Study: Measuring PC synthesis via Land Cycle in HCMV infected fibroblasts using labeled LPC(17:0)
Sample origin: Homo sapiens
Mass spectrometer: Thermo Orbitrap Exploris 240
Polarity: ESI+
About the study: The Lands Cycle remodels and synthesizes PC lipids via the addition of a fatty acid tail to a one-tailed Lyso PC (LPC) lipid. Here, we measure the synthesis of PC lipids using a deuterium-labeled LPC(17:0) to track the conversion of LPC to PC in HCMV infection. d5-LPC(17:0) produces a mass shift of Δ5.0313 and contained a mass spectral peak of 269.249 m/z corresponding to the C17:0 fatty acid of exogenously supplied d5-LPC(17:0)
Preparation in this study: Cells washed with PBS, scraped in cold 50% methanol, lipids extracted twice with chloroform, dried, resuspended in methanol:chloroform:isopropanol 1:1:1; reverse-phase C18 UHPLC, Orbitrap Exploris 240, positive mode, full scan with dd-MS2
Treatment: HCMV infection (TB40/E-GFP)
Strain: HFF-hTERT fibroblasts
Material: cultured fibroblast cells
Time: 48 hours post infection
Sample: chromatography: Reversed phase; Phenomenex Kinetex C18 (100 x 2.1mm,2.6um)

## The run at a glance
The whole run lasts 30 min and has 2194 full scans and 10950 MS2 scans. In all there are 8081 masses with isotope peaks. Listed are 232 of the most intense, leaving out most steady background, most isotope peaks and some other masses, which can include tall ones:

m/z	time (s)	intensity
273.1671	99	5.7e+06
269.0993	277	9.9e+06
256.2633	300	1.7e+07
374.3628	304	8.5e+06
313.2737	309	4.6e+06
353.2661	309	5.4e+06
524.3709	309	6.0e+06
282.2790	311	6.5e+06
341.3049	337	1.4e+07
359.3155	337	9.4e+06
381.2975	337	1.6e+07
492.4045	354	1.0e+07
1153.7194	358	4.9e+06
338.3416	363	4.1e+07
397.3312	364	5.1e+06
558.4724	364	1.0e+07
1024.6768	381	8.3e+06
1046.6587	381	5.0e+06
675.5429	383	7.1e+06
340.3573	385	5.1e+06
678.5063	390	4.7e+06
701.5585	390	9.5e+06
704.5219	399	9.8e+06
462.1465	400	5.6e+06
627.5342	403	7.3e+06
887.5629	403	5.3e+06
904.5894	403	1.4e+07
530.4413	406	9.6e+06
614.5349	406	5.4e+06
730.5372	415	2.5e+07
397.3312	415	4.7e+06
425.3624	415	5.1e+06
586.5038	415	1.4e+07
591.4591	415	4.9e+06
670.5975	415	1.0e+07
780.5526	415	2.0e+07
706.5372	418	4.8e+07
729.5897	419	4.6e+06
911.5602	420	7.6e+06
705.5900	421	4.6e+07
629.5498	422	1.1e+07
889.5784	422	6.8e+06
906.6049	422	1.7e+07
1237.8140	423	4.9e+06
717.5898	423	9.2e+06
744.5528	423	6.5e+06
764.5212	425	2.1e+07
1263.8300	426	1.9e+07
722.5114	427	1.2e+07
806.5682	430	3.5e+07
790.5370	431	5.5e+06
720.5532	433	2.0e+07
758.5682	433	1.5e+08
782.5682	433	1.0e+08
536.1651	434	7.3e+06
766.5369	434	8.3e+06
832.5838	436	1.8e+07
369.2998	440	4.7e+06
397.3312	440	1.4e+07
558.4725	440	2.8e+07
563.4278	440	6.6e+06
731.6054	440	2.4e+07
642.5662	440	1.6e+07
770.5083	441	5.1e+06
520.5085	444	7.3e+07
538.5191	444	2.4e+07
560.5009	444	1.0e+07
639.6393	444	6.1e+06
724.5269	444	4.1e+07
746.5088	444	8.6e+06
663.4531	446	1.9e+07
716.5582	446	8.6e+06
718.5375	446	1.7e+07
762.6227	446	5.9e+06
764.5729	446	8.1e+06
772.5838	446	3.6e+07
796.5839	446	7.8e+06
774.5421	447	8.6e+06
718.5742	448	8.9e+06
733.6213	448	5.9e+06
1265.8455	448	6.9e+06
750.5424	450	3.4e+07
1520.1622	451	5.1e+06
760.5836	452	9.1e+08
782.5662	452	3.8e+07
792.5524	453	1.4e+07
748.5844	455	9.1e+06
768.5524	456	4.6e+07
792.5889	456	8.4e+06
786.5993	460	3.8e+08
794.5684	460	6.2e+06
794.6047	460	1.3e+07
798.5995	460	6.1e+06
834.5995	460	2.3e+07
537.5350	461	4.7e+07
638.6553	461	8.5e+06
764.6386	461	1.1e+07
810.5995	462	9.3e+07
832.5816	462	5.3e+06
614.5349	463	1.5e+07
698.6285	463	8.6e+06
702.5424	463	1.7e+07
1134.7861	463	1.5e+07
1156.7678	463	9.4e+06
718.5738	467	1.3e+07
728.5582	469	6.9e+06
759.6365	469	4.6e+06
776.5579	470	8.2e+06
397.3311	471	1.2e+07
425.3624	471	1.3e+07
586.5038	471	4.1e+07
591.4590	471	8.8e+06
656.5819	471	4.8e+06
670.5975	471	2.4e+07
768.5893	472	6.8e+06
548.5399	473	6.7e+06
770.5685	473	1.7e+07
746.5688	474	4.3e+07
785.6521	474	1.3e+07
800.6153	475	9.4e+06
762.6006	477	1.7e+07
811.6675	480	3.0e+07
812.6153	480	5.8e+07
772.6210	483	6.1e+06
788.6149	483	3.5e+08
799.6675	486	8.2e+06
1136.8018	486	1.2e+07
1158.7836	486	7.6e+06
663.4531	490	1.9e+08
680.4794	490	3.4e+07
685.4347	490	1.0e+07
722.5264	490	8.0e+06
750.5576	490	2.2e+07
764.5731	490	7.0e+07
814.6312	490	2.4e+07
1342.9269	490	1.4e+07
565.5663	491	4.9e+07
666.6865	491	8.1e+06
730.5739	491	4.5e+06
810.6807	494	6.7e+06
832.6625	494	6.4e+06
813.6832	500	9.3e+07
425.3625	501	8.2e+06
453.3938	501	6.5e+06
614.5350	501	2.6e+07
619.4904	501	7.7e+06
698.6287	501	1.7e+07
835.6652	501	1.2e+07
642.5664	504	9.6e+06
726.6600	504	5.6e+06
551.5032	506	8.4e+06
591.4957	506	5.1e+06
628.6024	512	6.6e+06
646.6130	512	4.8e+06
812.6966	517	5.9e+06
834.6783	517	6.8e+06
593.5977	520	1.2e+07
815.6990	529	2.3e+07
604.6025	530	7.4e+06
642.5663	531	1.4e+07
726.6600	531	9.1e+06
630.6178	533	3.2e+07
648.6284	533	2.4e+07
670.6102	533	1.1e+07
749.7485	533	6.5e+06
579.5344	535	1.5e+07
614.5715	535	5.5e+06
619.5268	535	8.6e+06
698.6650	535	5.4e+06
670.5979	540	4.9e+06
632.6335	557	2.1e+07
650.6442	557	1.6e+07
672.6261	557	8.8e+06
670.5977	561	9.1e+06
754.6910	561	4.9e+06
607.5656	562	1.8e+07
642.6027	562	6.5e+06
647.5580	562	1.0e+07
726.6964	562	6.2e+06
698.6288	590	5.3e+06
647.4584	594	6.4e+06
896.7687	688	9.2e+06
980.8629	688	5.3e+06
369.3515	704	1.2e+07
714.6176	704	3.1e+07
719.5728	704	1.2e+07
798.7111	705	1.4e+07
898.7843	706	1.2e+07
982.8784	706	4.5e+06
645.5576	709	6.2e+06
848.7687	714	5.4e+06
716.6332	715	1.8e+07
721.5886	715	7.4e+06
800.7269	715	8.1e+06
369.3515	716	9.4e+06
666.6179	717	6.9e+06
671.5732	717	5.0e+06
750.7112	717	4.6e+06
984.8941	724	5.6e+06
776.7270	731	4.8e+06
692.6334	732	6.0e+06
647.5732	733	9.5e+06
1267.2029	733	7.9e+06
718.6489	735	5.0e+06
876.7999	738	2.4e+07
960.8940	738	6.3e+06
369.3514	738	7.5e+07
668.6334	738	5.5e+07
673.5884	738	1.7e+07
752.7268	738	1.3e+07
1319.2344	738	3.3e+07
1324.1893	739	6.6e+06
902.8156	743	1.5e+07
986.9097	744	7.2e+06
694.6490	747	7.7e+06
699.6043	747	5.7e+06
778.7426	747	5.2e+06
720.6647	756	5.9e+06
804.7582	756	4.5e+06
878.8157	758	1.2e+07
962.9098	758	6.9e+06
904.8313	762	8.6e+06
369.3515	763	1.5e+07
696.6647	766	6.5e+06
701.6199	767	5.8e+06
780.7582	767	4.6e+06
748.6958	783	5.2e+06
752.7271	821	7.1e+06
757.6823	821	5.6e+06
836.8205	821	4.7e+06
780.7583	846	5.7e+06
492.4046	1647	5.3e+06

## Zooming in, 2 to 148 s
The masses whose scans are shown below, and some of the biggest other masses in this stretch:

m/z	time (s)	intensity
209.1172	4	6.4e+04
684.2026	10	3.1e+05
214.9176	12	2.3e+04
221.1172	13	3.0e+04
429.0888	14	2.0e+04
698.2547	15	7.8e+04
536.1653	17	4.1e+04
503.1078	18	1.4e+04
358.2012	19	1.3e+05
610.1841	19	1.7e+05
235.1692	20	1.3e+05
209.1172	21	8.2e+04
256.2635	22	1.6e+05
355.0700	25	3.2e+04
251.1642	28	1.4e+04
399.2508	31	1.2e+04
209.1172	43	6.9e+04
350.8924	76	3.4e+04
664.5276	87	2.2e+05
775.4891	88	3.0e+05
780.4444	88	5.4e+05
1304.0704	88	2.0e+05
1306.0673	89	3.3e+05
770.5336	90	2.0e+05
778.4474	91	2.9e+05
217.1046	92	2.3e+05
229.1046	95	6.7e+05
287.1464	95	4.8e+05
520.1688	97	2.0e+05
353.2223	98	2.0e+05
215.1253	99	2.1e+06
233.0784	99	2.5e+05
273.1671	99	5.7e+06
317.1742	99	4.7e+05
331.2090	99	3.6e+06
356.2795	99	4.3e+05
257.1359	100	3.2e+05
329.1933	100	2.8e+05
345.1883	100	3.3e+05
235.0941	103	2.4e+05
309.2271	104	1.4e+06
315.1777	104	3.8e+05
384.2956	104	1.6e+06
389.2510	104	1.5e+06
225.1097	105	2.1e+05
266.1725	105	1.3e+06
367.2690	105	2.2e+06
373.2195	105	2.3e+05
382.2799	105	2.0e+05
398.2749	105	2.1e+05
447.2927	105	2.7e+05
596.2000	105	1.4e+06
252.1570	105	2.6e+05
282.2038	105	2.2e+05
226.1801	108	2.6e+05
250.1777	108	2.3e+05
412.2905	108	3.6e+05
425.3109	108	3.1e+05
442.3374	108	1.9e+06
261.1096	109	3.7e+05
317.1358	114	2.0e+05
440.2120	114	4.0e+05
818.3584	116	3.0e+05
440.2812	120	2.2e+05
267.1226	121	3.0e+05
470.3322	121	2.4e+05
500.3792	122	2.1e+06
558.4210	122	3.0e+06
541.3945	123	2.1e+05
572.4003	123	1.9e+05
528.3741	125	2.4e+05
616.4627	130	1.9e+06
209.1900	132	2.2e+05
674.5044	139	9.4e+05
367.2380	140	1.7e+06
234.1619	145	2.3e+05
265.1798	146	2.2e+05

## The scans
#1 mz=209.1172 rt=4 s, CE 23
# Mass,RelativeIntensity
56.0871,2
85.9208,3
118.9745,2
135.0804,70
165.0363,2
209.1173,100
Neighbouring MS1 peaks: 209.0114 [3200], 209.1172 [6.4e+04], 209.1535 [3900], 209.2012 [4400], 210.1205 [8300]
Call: Ion formula C12H17O3+; adduct and structure open.
Peak assignments: 135.0804 C9H11O+ (loss of C3H6O2) | 209.1173 precursor

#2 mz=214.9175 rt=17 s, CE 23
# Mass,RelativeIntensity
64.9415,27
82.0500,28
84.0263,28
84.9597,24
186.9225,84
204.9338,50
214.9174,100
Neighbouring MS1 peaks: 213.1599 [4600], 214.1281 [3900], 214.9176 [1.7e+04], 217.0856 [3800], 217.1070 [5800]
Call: Ion formula probably C5HClNaO4S+. This scan alone may not settle the call.

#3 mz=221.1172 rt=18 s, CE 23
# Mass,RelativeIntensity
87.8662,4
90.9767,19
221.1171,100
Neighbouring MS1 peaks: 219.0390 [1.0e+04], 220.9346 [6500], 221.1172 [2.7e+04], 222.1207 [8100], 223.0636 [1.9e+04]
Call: Ion formula probably C13H17O3+. May be an in-source fragment.

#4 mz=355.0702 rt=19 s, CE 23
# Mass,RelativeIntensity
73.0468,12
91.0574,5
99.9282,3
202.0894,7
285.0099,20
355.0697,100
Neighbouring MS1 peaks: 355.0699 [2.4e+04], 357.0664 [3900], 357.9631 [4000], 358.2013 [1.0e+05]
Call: Likely siloxane background ion. This scan alone may not settle the call.

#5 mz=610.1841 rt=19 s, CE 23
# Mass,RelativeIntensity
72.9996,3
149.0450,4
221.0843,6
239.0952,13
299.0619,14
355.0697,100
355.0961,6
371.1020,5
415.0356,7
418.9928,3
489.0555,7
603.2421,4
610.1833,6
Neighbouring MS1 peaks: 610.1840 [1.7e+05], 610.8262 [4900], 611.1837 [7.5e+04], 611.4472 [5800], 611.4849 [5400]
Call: Likely siloxane background ion.

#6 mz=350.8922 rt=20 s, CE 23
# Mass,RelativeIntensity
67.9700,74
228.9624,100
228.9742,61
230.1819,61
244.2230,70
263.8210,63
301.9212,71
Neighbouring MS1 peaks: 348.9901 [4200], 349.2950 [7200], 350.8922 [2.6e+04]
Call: Likely inorganic or metal-containing ion.

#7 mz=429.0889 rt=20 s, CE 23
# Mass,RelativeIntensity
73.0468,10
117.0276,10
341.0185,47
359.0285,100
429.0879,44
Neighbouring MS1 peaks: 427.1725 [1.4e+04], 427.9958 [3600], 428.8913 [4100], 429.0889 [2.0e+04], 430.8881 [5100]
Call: Likely siloxane background ion. This scan alone may not settle the call.

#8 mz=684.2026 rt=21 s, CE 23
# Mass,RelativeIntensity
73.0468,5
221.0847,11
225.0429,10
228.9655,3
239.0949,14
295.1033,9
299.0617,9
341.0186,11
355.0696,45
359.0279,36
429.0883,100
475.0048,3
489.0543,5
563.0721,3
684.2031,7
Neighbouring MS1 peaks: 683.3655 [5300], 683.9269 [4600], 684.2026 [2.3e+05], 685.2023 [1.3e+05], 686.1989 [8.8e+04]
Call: Likely siloxane background ion.

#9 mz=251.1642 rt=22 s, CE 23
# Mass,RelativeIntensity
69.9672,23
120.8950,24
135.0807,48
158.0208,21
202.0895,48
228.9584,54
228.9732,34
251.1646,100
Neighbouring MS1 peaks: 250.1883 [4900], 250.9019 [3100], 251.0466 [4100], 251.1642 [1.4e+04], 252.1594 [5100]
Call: Ion formula probably C15H23O3+. This scan alone may not settle the call.

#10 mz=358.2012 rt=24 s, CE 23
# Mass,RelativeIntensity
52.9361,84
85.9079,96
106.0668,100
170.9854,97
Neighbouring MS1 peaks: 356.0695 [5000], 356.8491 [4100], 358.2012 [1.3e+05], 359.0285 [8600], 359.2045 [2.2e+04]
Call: Ion formula probably C21H28NO4+. This scan alone may not settle the call. Some main peaks are unassigned, so the spectrum may be mixed.

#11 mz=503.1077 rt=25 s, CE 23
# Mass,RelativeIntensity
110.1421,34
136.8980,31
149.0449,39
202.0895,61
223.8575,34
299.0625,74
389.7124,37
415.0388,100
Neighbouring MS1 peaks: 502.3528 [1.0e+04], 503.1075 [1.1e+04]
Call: Likely siloxane background ion.

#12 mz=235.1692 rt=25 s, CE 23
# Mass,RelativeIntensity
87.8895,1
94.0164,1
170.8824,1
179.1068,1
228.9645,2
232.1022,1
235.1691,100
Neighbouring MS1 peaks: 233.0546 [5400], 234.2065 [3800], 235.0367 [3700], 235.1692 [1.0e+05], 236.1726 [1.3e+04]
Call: Ion formula probably C15H23O2+.

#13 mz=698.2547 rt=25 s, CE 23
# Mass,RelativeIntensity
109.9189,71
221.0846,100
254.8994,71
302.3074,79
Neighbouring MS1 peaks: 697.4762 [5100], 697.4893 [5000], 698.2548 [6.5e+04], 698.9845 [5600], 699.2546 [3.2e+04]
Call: Likely siloxane background ion. This scan alone may not settle the call.

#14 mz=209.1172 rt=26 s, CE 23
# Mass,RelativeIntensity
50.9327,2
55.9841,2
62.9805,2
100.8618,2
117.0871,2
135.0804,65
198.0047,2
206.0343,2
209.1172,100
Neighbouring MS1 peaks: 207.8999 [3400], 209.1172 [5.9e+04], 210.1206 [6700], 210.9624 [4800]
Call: Ion formula probably C12H17O3+.
Peak assignments: 135.0804 C9H11O+ (loss of C3H6O2) | 209.1172 precursor

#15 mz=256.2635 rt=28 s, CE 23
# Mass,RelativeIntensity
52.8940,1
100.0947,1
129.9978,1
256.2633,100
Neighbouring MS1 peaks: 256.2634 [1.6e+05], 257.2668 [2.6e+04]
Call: Ion formula probably C16H34NO+.

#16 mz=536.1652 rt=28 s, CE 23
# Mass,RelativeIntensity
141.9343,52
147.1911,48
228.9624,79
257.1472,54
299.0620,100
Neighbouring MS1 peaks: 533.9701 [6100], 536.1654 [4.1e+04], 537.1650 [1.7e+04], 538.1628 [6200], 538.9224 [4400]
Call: Likely siloxane background ion. This scan alone may not settle the call.

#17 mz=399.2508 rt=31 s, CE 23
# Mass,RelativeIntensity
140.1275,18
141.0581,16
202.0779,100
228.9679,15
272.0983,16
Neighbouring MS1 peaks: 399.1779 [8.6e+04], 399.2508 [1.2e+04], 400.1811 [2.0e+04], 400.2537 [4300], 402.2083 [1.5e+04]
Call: Tentative formulas, best first: C18H40O7P+ 0.10. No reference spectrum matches. The spectrum may be mixed.

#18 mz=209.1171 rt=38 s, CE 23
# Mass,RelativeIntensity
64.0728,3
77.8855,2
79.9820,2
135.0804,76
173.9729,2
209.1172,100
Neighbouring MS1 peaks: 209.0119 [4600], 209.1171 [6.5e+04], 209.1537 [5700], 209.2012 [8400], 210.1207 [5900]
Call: Ion formula C12H17O3+; adduct and structure open.
Peak assignments: 135.0804 C9H11O+ (loss of C3H6O2) | 209.1172 precursor

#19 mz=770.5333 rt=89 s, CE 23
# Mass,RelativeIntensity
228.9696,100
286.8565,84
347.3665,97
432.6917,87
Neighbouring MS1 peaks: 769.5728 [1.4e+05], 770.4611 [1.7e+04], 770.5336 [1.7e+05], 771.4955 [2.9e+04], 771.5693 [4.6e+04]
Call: Ion formula probably C42H77NO9P+.

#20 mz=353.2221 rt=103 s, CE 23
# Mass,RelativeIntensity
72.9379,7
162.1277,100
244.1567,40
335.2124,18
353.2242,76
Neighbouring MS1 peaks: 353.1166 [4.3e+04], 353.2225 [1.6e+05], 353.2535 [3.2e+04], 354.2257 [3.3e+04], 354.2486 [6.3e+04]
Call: Ion formula C22H29N2O2+; adduct and structure open. Likely class: Oxazinanes.
Peak assignments: 162.1277 C11H16N+ | 244.1567 C15H20N2O+• | 335.2124 C22H27N2O+ (loss of H2O) | 353.2242 precursor

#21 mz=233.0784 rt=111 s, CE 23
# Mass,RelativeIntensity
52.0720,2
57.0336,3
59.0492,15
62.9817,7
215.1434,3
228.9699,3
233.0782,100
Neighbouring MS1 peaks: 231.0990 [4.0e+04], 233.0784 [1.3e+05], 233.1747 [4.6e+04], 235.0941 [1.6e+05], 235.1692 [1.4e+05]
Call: Formula: undetermined. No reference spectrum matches.

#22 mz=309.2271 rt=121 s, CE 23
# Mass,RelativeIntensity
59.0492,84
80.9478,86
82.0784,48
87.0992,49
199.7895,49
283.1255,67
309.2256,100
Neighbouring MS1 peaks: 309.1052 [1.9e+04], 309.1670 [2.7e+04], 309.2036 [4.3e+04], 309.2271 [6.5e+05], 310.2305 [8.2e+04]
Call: Ion formula probably C15H33O6+.

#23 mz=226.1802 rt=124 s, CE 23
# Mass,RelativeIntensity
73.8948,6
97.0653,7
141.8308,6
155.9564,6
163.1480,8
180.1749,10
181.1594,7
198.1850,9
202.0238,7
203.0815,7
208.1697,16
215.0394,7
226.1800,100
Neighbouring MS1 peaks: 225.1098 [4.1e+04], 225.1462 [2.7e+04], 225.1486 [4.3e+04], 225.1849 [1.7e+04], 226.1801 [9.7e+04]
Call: Ion formula probably C13H24NO2+.
Peak assignments: 97.0653 C6H9O+ | 163.1480 C12H19+ (loss of CH5NO2) | 180.1749 C12H22N+ (loss of CH2O2) | 181.1594 C12H21O+ (loss of CH3NO) | 198.1850 C12H24NO+ (loss of CO) | 208.1697 C13H22NO+ (loss of H2O) | 226.1800 precursor

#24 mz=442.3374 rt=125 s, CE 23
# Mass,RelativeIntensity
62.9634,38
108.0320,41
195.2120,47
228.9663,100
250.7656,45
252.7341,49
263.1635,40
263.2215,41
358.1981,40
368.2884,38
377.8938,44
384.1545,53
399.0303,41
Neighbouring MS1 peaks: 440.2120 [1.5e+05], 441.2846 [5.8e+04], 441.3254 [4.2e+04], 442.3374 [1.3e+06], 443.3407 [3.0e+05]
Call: Ion formula C21H48NO8+; adduct and structure open. This ion alone may not settle the call.

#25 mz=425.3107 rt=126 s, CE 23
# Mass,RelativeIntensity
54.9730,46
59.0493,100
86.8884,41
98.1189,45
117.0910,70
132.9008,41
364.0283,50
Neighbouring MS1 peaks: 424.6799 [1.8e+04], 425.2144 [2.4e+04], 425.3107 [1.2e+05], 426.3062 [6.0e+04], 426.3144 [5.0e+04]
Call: Likely PPG (7), CC(O)COC(C)COC(C)COC(C)COC(C)COC(C)COC(C)CO (C21H44O8, [M+H]+).

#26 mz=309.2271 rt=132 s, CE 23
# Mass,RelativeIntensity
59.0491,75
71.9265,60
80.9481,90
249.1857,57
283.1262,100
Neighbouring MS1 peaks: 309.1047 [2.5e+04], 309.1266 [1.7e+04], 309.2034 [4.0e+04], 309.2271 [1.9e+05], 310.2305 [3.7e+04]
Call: Ion formula probably C15H33O6+.

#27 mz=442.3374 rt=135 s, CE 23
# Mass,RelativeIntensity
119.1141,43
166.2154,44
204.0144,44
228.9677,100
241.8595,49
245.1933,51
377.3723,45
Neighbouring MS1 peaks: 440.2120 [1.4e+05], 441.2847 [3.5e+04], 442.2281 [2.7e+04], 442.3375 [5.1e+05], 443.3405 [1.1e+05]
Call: Ion formula probably C21H48NO8+. This ion alone may not settle the call.

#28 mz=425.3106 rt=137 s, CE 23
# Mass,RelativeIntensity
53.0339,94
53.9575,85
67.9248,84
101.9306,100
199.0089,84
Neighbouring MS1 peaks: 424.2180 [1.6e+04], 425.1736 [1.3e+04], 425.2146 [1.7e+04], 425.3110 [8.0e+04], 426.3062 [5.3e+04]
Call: Ion formula probably C21H45O8+. This scan alone may not settle the call.

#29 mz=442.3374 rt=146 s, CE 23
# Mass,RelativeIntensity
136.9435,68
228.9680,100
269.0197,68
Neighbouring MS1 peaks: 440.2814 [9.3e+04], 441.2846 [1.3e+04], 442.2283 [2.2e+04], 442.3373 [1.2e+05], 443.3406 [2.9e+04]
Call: Ion formula probably C21H48NO8+. This ion alone may not settle the call.

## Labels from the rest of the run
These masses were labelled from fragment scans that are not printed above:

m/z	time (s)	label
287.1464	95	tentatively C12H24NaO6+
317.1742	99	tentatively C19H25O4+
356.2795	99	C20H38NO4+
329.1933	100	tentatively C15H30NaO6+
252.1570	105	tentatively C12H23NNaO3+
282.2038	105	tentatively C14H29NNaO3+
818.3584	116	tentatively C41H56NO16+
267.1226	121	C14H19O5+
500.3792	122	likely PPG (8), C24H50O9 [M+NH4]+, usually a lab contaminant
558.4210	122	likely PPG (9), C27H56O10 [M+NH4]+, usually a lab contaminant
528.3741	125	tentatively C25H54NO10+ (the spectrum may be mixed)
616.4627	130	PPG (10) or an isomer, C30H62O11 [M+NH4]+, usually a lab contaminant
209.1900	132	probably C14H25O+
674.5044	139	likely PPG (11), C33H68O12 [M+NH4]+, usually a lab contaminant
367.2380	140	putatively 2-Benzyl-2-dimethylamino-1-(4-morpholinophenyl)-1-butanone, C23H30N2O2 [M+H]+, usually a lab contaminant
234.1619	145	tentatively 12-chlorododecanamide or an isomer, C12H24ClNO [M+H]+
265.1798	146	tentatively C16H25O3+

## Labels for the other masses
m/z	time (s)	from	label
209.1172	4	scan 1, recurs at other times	C12H17O3+ (perhaps background, or a peak's tail)
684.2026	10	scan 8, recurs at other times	probably a siloxane background ion (perhaps background, or a peak's tail)
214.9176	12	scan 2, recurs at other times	tentatively C5HClNaO4S+ (perhaps background, or a peak's tail)
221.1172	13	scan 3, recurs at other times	tentatively C13H17O3+ (perhaps background, or a peak's tail)
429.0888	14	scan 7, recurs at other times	probably a siloxane background ion (perhaps background, or a peak's tail)
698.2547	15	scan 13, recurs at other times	probably a siloxane background ion (perhaps background, or a peak's tail)
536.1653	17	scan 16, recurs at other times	probably a siloxane background ion (perhaps background, or a peak's tail)
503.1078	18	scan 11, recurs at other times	probably a siloxane background ion (perhaps background, or a peak's tail)
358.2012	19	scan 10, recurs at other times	tentatively C21H28NO4+ (the spectrum may be mixed) (perhaps background, or a peak's tail)
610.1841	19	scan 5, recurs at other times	probably a siloxane background ion (perhaps background, or a peak's tail)
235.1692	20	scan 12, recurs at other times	tentatively C15H23O2+ (perhaps background, or a peak's tail)
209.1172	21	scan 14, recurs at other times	tentatively C12H17O3+ (perhaps background, or a peak's tail)
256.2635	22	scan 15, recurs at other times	tentatively C16H34NO+ (perhaps background, or a peak's tail)
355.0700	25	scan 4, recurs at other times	probably a siloxane background ion (perhaps background, or a peak's tail)
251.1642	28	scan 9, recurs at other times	tentatively C15H23O3+ (perhaps background, or a peak's tail)
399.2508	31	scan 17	not assigned
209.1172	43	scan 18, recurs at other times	C12H17O3+ (perhaps background, or a peak's tail)
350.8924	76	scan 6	probably an inorganic or metal-containing ion
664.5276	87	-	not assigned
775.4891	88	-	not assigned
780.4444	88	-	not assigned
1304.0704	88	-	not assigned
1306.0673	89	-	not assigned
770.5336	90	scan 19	tentatively C42H77NO9P+
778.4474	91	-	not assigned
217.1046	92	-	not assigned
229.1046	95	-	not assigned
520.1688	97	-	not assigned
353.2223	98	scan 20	C22H29N2O2+
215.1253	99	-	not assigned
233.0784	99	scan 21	not assigned
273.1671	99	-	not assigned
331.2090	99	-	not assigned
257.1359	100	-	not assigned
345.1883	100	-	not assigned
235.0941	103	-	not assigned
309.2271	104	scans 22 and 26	tentatively C15H33O6+
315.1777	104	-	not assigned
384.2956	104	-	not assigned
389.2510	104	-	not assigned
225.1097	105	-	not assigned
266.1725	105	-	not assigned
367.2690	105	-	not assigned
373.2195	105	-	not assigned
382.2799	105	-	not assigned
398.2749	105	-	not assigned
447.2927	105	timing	probably [M+Na]+ of the molecule that gives 425.3109 (likely PPG (7)), usually a lab contaminant
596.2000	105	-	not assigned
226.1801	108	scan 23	tentatively C13H24NO2+
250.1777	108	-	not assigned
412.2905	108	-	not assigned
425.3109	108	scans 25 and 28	likely PPG (7), C21H44O8 [M+H]+, usually a lab contaminant
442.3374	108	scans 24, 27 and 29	probably C21H48NO8+
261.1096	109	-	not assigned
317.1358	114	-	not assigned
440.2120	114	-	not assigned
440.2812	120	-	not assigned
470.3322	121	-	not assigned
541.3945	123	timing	probably [M+H]+ of the molecule that gives 558.4210 (likely PPG (9)), usually a lab contaminant
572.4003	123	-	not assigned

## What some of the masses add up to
- At 108 s, 2 masses probably come from one molecule, likely PPG (7) (C21H44O8), usually a lab contaminant: 425.3109 [M+H]+ and 447.2927 [M+Na]+.
- At 122 s, 2 masses probably come from one molecule, likely PPG (9) (C27H56O10), usually a lab contaminant: 558.4210 [M+NH4]+ and 541.3945 [M+H]+.